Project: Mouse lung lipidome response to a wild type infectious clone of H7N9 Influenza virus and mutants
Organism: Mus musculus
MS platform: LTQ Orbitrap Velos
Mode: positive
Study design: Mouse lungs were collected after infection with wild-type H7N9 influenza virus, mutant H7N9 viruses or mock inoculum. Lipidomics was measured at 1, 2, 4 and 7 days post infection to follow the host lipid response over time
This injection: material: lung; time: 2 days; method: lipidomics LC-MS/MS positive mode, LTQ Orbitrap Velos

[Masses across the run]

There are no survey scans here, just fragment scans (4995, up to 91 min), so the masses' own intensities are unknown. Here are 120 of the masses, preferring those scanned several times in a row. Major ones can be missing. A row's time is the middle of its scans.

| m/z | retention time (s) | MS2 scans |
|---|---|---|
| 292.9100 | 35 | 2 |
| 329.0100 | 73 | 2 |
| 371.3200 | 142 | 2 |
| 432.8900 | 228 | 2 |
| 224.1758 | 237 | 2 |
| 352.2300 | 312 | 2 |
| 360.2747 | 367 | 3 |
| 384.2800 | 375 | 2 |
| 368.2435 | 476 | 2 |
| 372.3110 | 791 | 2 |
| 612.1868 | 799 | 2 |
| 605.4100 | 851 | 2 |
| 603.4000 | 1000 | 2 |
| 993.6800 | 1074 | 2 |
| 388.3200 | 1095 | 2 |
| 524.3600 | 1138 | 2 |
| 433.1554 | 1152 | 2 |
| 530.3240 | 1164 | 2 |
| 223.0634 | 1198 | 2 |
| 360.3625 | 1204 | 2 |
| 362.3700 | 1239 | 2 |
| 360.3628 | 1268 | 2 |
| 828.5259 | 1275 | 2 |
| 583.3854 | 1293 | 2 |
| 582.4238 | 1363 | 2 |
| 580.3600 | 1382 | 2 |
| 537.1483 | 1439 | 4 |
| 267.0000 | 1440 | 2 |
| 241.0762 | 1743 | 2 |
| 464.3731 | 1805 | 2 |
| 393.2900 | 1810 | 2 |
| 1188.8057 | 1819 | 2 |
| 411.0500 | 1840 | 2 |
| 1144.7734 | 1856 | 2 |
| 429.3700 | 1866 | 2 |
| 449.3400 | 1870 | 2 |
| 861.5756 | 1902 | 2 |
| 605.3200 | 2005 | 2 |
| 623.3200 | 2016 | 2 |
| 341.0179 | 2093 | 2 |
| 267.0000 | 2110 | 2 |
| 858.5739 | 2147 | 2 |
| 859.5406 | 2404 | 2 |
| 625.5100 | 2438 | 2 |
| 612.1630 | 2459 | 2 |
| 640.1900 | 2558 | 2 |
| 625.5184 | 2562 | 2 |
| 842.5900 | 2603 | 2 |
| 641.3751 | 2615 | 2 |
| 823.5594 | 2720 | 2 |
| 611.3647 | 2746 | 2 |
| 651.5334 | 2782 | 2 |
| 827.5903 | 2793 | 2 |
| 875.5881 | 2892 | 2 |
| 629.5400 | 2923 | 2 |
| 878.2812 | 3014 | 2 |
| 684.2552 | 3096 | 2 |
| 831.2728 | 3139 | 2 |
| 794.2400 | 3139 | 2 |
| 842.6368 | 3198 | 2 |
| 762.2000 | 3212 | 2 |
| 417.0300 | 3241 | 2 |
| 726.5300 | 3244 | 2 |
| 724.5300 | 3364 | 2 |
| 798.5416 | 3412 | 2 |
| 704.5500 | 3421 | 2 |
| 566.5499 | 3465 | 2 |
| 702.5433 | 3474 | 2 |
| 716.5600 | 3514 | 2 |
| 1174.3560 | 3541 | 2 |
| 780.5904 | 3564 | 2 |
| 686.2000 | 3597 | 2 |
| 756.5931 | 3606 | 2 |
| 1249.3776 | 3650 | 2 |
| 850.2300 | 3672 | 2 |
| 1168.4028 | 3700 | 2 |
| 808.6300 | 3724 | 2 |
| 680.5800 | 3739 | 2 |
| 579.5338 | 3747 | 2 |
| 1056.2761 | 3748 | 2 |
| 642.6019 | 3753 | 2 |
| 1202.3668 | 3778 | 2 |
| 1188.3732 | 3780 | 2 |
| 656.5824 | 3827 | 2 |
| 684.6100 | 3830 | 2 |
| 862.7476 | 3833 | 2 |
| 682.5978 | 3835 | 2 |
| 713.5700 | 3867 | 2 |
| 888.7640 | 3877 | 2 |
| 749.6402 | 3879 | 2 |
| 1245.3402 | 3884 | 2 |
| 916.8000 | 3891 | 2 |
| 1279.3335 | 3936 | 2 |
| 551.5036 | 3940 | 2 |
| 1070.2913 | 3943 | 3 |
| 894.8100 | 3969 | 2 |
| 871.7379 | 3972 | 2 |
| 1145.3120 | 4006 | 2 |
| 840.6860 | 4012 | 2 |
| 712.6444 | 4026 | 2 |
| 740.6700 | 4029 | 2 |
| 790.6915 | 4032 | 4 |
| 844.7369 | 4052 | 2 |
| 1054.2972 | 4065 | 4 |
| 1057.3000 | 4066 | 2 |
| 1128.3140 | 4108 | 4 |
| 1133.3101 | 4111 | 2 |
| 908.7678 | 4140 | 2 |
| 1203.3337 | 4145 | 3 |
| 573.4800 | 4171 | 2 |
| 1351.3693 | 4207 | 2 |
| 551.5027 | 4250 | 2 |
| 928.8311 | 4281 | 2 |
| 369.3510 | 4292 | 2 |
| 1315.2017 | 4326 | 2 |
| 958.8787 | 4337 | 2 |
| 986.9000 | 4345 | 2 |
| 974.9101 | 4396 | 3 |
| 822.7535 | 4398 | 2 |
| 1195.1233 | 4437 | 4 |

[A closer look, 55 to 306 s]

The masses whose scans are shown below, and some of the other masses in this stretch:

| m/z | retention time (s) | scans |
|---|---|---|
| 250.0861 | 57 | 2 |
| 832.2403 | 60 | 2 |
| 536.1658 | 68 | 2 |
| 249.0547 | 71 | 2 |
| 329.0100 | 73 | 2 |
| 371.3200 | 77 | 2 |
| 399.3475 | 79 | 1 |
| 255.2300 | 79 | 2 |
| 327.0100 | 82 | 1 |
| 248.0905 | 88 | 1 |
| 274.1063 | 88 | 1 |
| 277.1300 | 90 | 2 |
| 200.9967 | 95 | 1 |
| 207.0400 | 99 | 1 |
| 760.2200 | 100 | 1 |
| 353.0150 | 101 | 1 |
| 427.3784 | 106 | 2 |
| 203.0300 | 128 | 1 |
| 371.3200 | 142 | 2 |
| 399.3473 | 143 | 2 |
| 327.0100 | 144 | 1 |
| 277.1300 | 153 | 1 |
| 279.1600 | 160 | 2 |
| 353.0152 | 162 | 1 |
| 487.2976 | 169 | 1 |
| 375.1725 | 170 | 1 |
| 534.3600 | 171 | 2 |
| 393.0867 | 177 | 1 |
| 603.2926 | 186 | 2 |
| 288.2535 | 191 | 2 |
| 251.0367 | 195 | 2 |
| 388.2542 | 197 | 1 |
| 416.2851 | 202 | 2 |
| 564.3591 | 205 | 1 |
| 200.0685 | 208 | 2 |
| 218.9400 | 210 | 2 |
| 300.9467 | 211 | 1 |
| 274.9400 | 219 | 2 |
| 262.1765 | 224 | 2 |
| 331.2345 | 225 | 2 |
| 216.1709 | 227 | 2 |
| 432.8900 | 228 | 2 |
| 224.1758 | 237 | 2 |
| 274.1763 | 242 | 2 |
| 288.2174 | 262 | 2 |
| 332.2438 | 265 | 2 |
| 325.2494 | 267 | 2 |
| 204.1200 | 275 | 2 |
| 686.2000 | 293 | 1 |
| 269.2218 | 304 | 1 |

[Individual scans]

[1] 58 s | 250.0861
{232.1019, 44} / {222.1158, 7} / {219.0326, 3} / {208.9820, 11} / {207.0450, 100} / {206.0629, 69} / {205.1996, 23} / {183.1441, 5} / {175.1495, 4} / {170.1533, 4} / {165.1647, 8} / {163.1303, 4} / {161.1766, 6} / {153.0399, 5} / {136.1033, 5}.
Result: Best ion formula, uncertain: C16H12NO2+. Much of the strong signal is not assigned to this ion.

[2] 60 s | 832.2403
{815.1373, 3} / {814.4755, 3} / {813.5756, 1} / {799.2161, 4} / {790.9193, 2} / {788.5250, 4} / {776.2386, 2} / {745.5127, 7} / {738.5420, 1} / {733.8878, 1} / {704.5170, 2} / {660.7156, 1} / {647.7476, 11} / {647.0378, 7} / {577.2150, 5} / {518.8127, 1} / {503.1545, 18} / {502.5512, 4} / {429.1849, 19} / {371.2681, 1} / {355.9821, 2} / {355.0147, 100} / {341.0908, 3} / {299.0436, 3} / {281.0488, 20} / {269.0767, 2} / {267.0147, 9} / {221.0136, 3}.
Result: Reads as siloxane background ion. A better scan would help confirm this.

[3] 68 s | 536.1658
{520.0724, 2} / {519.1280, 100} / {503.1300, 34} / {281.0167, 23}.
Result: Reads as siloxane background ion. A better scan would help confirm this.

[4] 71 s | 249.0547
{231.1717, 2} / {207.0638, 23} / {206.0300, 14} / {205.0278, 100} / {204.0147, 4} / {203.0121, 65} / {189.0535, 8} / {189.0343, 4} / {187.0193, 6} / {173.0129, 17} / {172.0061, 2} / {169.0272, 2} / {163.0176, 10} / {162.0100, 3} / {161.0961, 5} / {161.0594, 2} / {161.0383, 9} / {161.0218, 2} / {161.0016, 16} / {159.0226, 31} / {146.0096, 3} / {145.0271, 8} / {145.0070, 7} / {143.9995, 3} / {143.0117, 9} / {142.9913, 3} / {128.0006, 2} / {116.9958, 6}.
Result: Ranked ion formulas (unconfirmed): C16H9O3+ 0.71. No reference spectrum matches.

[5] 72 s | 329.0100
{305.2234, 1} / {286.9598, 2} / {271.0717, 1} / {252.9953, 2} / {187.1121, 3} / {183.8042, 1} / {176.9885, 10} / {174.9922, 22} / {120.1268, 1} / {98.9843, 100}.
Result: Reads as inorganic or metal-containing ion. A better scan would help confirm this.

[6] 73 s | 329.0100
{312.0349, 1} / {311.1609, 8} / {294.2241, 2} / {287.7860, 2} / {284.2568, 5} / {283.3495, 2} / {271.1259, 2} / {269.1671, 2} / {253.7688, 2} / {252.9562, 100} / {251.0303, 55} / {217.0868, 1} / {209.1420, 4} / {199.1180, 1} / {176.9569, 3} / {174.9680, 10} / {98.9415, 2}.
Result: Reads as inorganic or metal-containing ion. A better scan would help confirm this.

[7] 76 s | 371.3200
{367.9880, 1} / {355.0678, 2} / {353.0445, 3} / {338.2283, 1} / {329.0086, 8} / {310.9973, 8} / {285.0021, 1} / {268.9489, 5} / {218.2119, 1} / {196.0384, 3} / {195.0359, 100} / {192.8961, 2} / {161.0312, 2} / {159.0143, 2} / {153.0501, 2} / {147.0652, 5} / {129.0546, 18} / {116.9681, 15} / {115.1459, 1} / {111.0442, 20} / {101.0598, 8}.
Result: By mass alone: 111.0442 C6H7O2+, 101.0598 C5H9O2+. Formula: undetermined. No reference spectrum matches.

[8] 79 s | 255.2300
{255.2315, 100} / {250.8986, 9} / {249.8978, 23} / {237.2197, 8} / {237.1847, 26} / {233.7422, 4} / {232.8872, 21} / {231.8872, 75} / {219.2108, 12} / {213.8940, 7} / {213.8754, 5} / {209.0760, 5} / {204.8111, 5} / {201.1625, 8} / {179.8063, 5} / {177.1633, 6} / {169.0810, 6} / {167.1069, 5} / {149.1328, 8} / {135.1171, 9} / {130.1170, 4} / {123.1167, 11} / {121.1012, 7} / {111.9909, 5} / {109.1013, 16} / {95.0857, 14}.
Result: Precursor loses H2O to 237.2197. By mass alone: 123.1167 C9H15+, 109.1013 C8H13+. Formula: undetermined. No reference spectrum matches.

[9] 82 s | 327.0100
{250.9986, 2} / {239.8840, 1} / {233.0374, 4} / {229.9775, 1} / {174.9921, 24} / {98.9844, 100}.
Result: Best ion formula, uncertain: C9H19Cl3O4P+.
Possible structures for C9H18Cl3O4P [M+H]+ (probability): Tris(2-chloropropyl) phosphate, CC(Cl)COP(=O)(OCC(C)Cl)OCC(C)Cl (0.39) | Tris(1-chloro-2-propyl)phosphate, CC(CCl)OP(=O)(OC(C)CCl)OC(C)CCl (0.17) | bis(1-chloropropan-2-yl) 2-chloropropyl phosphate, CC(Cl)COP(=O)(OC(C)CCl)OC(C)CCl (0.06) | 1-chloropropan-2-yl bis(2-chloropropyl) phosphate, CC(Cl)COP(=O)(OCC(C)Cl)OC(C)CCl (0.04) | Tris(3-chloropropyl) phosphate, O=P(OCCCCl)(OCCCCl)OCCCCl (0.04) | something else (0.30)

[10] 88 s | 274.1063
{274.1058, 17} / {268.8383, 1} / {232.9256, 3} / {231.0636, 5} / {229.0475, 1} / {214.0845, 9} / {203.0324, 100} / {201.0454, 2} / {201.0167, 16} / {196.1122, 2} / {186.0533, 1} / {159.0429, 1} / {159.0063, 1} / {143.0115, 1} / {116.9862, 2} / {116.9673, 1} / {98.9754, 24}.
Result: Formula: undetermined. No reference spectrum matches.

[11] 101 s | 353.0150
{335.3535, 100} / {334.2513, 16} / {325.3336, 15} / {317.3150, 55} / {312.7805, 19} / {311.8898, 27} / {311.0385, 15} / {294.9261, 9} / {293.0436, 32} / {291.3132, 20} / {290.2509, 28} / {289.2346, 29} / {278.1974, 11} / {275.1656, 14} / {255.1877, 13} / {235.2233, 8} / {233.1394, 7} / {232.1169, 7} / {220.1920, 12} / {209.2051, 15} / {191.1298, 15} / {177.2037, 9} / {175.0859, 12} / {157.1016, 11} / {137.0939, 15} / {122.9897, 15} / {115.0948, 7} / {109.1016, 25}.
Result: By mass alone: 109.1016 C8H13+. Formula: undetermined. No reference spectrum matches.

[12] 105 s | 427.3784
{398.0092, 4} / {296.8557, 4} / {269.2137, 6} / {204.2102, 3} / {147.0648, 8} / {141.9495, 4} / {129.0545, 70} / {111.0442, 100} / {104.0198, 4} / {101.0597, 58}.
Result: Likely formula C26H50O4 ([M+H]+, ion C26H51O4+). Likely class: Fatty Acyls.
Peak formulas, by exact mass: 147.0648 C6H11O4+ | 129.0545 C6H9O3+ | 111.0442 C6H7O2+ | 101.0597 C5H9O2+
Possible structures for C26H50O4 [M+H]+ (probability): bis(8-methylnonyl) hexanedioate, CC(C)CCCCCCCOC(=O)CCCCC(=O)OCCCCCCCC(C)C (0.21) | didecyl hexanedioate, CCCCCCCCCCOC(=O)CCCCC(=O)OCCCCCCCCCC (0.08) | bis(5-methyl-2-propan-2-ylhexyl) hexanedioate, CC(C)CCC(COC(=O)CCCCC(=O)OCC(CCC(C)C)C(C)C)C(C)C (0.03) | something else (0.68)

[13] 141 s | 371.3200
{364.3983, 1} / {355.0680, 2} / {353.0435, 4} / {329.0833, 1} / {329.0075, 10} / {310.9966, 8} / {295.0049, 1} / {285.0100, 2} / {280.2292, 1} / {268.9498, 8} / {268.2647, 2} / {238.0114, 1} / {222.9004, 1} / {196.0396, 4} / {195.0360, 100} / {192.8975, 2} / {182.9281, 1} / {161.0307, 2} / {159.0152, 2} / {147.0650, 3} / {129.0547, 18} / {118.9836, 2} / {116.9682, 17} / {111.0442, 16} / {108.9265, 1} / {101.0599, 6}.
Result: By mass alone: 129.0547 C6H9O3+, 111.0442 C6H7O2+, 101.0599 C5H9O2+. Formula: undetermined. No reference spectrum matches.

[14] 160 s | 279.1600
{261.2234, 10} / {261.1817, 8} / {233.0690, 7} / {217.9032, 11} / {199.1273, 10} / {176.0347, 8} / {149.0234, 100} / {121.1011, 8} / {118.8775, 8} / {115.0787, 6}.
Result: Best ion formula, uncertain: C16H23O4+. A better scan would help confirm this.
Peak formulas, by exact mass: 149.0234 C8H5O3+ | 121.1011 C9H13+

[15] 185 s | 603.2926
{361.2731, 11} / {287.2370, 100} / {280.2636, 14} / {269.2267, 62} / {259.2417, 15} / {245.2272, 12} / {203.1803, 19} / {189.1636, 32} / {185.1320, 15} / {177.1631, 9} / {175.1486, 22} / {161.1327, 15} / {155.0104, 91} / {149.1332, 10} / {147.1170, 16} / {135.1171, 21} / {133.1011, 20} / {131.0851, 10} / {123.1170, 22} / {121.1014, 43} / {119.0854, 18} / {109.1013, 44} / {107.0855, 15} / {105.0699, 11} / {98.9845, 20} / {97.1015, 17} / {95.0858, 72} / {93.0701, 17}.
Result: Best ion formula, uncertain: C29H48O11P+.
Peak formulas, by exact mass: 361.2731 C23H37O3+ | 287.2370 C20H31O+ | 269.2267 C20H29+ | 259.2417 C19H31+ | 245.2272 C18H29+ | 203.1803 C15H23+ | 189.1636 C14H21+ | 185.1320 C14H17+ | 177.1631 C13H21+ | 175.1486 C13H19+ | 161.1327 C12H17+ | 155.0104 C3H8O5P+ | 149.1332 C11H17+ | 147.1170 C11H15+ | 135.1171 C10H15+ | 133.1011 C10H13+ | 131.0851 C10H11+ | 123.1170 C9H15+ | 121.1014 C9H13+ | 119.0854 C9H11+ | 109.1013 C8H13+ | 107.0855 C8H11+ | 105.0699 C8H9+ | 98.9845 H4O4P+ | 97.1015 C7H13+ | 95.0858 C7H11+ | 93.0701 C7H9+

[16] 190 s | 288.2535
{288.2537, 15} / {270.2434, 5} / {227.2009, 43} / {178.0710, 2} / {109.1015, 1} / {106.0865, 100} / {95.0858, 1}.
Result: Likely Lauryl diethanolamide, CCCCCCCCCCCC(=O)N(CCO)CCO or a close isomer (C16H33NO3, [M+H]+). Likely class: Fatty Acyls.
Peak formulas, by exact mass: 288.2537 C16H34NO3+ precursor | 270.2434 C16H32NO2+ (H2O lost) | 227.2009 C14H27O2+ (C2H7NO lost) | 106.0865 C4H12NO2+
Possible structures for C16H33NO3 [M+H]+ (probability): Lauryl diethanolamide, CCCCCCCCCCCC(=O)N(CCO)CCO (0.43) | something else (0.57)

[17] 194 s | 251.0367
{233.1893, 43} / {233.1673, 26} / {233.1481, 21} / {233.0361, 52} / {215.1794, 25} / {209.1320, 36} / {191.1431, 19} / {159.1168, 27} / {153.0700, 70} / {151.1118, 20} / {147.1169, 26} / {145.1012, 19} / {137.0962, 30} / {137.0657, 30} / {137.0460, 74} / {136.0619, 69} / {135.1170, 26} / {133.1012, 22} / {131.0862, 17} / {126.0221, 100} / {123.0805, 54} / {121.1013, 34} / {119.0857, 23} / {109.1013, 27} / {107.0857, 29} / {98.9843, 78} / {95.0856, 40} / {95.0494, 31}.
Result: The ion at 126.0221 would be the monomer if this is a proton-bound dimer. By mass alone: 137.0460 C5H5N4O+, 131.0862 C10H11+, 95.0494 C6H7O+. Formula: undetermined. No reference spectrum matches.

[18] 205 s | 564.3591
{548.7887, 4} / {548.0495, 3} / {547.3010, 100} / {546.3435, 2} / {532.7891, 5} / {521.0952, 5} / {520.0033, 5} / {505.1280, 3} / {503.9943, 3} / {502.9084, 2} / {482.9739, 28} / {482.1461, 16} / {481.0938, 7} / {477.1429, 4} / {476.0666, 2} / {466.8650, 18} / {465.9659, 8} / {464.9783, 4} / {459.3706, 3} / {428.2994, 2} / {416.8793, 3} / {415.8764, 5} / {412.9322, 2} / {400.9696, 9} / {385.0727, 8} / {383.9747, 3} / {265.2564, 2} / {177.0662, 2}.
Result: Composition C24H54NO13+; not identified further. A better scan would help confirm this. Much of the strong signal is not assigned to this ion.

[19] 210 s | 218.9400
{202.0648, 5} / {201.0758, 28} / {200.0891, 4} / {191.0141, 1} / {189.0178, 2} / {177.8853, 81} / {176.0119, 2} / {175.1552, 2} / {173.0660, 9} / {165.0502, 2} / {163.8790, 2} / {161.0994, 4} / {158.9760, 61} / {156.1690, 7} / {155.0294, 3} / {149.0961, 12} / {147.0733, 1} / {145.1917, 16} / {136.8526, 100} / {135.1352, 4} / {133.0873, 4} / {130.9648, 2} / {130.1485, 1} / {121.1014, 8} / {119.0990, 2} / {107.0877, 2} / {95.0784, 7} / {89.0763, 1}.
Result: Formula: undetermined. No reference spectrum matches.

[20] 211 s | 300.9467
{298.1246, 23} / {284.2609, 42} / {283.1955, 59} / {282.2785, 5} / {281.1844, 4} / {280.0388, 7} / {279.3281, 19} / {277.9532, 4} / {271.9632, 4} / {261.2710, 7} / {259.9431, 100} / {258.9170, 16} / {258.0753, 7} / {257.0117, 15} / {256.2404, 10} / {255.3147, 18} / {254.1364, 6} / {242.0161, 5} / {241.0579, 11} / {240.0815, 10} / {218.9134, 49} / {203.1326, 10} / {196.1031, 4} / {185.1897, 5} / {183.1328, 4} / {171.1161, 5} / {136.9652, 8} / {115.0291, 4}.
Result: Best ion formula, uncertain: C12H4Cl2FO4+. Much of the strong signal is not assigned to this ion.

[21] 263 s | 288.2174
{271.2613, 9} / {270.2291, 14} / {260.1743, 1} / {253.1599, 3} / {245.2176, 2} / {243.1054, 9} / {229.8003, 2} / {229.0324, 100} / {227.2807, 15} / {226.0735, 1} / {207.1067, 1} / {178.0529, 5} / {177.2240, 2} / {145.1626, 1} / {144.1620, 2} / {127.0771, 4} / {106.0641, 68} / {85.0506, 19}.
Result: Best ion formula, uncertain: C15H30NO4+. A better scan would help confirm this. Much of the strong signal is not assigned to this ion.

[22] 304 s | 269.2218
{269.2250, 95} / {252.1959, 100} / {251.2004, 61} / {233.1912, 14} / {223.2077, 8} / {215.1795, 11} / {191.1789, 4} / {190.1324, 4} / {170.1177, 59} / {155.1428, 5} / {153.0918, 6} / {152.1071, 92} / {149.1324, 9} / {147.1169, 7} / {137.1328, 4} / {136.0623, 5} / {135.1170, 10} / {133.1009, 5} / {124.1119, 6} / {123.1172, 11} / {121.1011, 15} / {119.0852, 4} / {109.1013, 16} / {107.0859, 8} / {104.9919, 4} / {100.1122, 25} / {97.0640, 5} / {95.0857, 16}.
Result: Precursor loses NH3 to 252.1959. By mass alone: 170.1177 C9H16NO2+, 153.0918 C9H13O2+, 152.1071 C9H14NO+, 149.1324 C11H17+, 135.1170 C10H15+, 124.1119 C8H14N+, 123.1172 C9H15+, 121.1011 C9H13+, 109.1013 C8H13+, 107.0859 C8H11+, 100.1122 C6H14N+, 95.0857 C7H11+. Formula: undetermined. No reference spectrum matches.

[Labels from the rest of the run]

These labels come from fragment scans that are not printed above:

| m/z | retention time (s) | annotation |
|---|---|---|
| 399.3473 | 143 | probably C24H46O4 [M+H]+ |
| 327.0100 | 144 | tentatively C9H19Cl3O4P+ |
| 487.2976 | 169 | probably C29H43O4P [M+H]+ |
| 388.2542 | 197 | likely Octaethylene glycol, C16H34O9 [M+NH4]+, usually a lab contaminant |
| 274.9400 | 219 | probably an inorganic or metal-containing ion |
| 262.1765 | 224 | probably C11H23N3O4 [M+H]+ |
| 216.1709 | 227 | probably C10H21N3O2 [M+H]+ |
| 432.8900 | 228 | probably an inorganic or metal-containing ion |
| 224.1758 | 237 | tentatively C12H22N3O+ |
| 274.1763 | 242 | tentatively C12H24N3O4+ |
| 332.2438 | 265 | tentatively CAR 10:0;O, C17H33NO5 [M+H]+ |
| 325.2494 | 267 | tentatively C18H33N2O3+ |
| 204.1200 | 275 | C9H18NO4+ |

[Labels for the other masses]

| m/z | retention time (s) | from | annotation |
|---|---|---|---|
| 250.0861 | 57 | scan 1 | tentatively C16H12NO2+ (the spectrum may be mixed) |
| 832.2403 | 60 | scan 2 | probably a siloxane background ion |
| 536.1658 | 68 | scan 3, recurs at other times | probably a siloxane background ion (perhaps background, or a peak's tail) |
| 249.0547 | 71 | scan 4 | unknown |
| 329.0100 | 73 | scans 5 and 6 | probably an inorganic or metal-containing ion |
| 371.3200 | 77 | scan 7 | unknown |
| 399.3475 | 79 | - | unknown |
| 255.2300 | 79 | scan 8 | unknown |
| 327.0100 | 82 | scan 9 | tentatively C9H19Cl3O4P+ |
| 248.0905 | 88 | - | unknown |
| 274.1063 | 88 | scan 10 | unknown |
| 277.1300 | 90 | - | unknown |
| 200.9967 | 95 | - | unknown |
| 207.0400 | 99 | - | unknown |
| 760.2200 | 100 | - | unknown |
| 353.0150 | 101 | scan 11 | unknown |
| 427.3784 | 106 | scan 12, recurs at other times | probably C26H50O4 [M+H]+ (perhaps background, or a peak's tail) |
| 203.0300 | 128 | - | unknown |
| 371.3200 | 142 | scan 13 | unknown |
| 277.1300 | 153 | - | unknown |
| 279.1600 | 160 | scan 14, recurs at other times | tentatively C16H23O4+ (perhaps background, or a peak's tail) |
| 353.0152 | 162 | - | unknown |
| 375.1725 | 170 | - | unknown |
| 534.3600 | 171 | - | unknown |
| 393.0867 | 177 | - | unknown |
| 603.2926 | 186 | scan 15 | tentatively C29H48O11P+ |
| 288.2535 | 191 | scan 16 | likely Lauryl diethanolamide or an isomer, C16H33NO3 [M+H]+, usually a lab contaminant |
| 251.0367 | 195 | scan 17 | unknown |
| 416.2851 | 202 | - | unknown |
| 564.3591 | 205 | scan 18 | probably C24H54NO13+ (the spectrum may be mixed) |
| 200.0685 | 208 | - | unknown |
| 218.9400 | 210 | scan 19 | unknown |
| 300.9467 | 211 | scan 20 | tentatively C12H4Cl2FO4+ (the spectrum may be mixed) |
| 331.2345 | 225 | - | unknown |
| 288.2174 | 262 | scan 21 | tentatively C15H30NO4+ (the spectrum may be mixed) |
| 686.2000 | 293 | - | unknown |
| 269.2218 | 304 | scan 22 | unknown |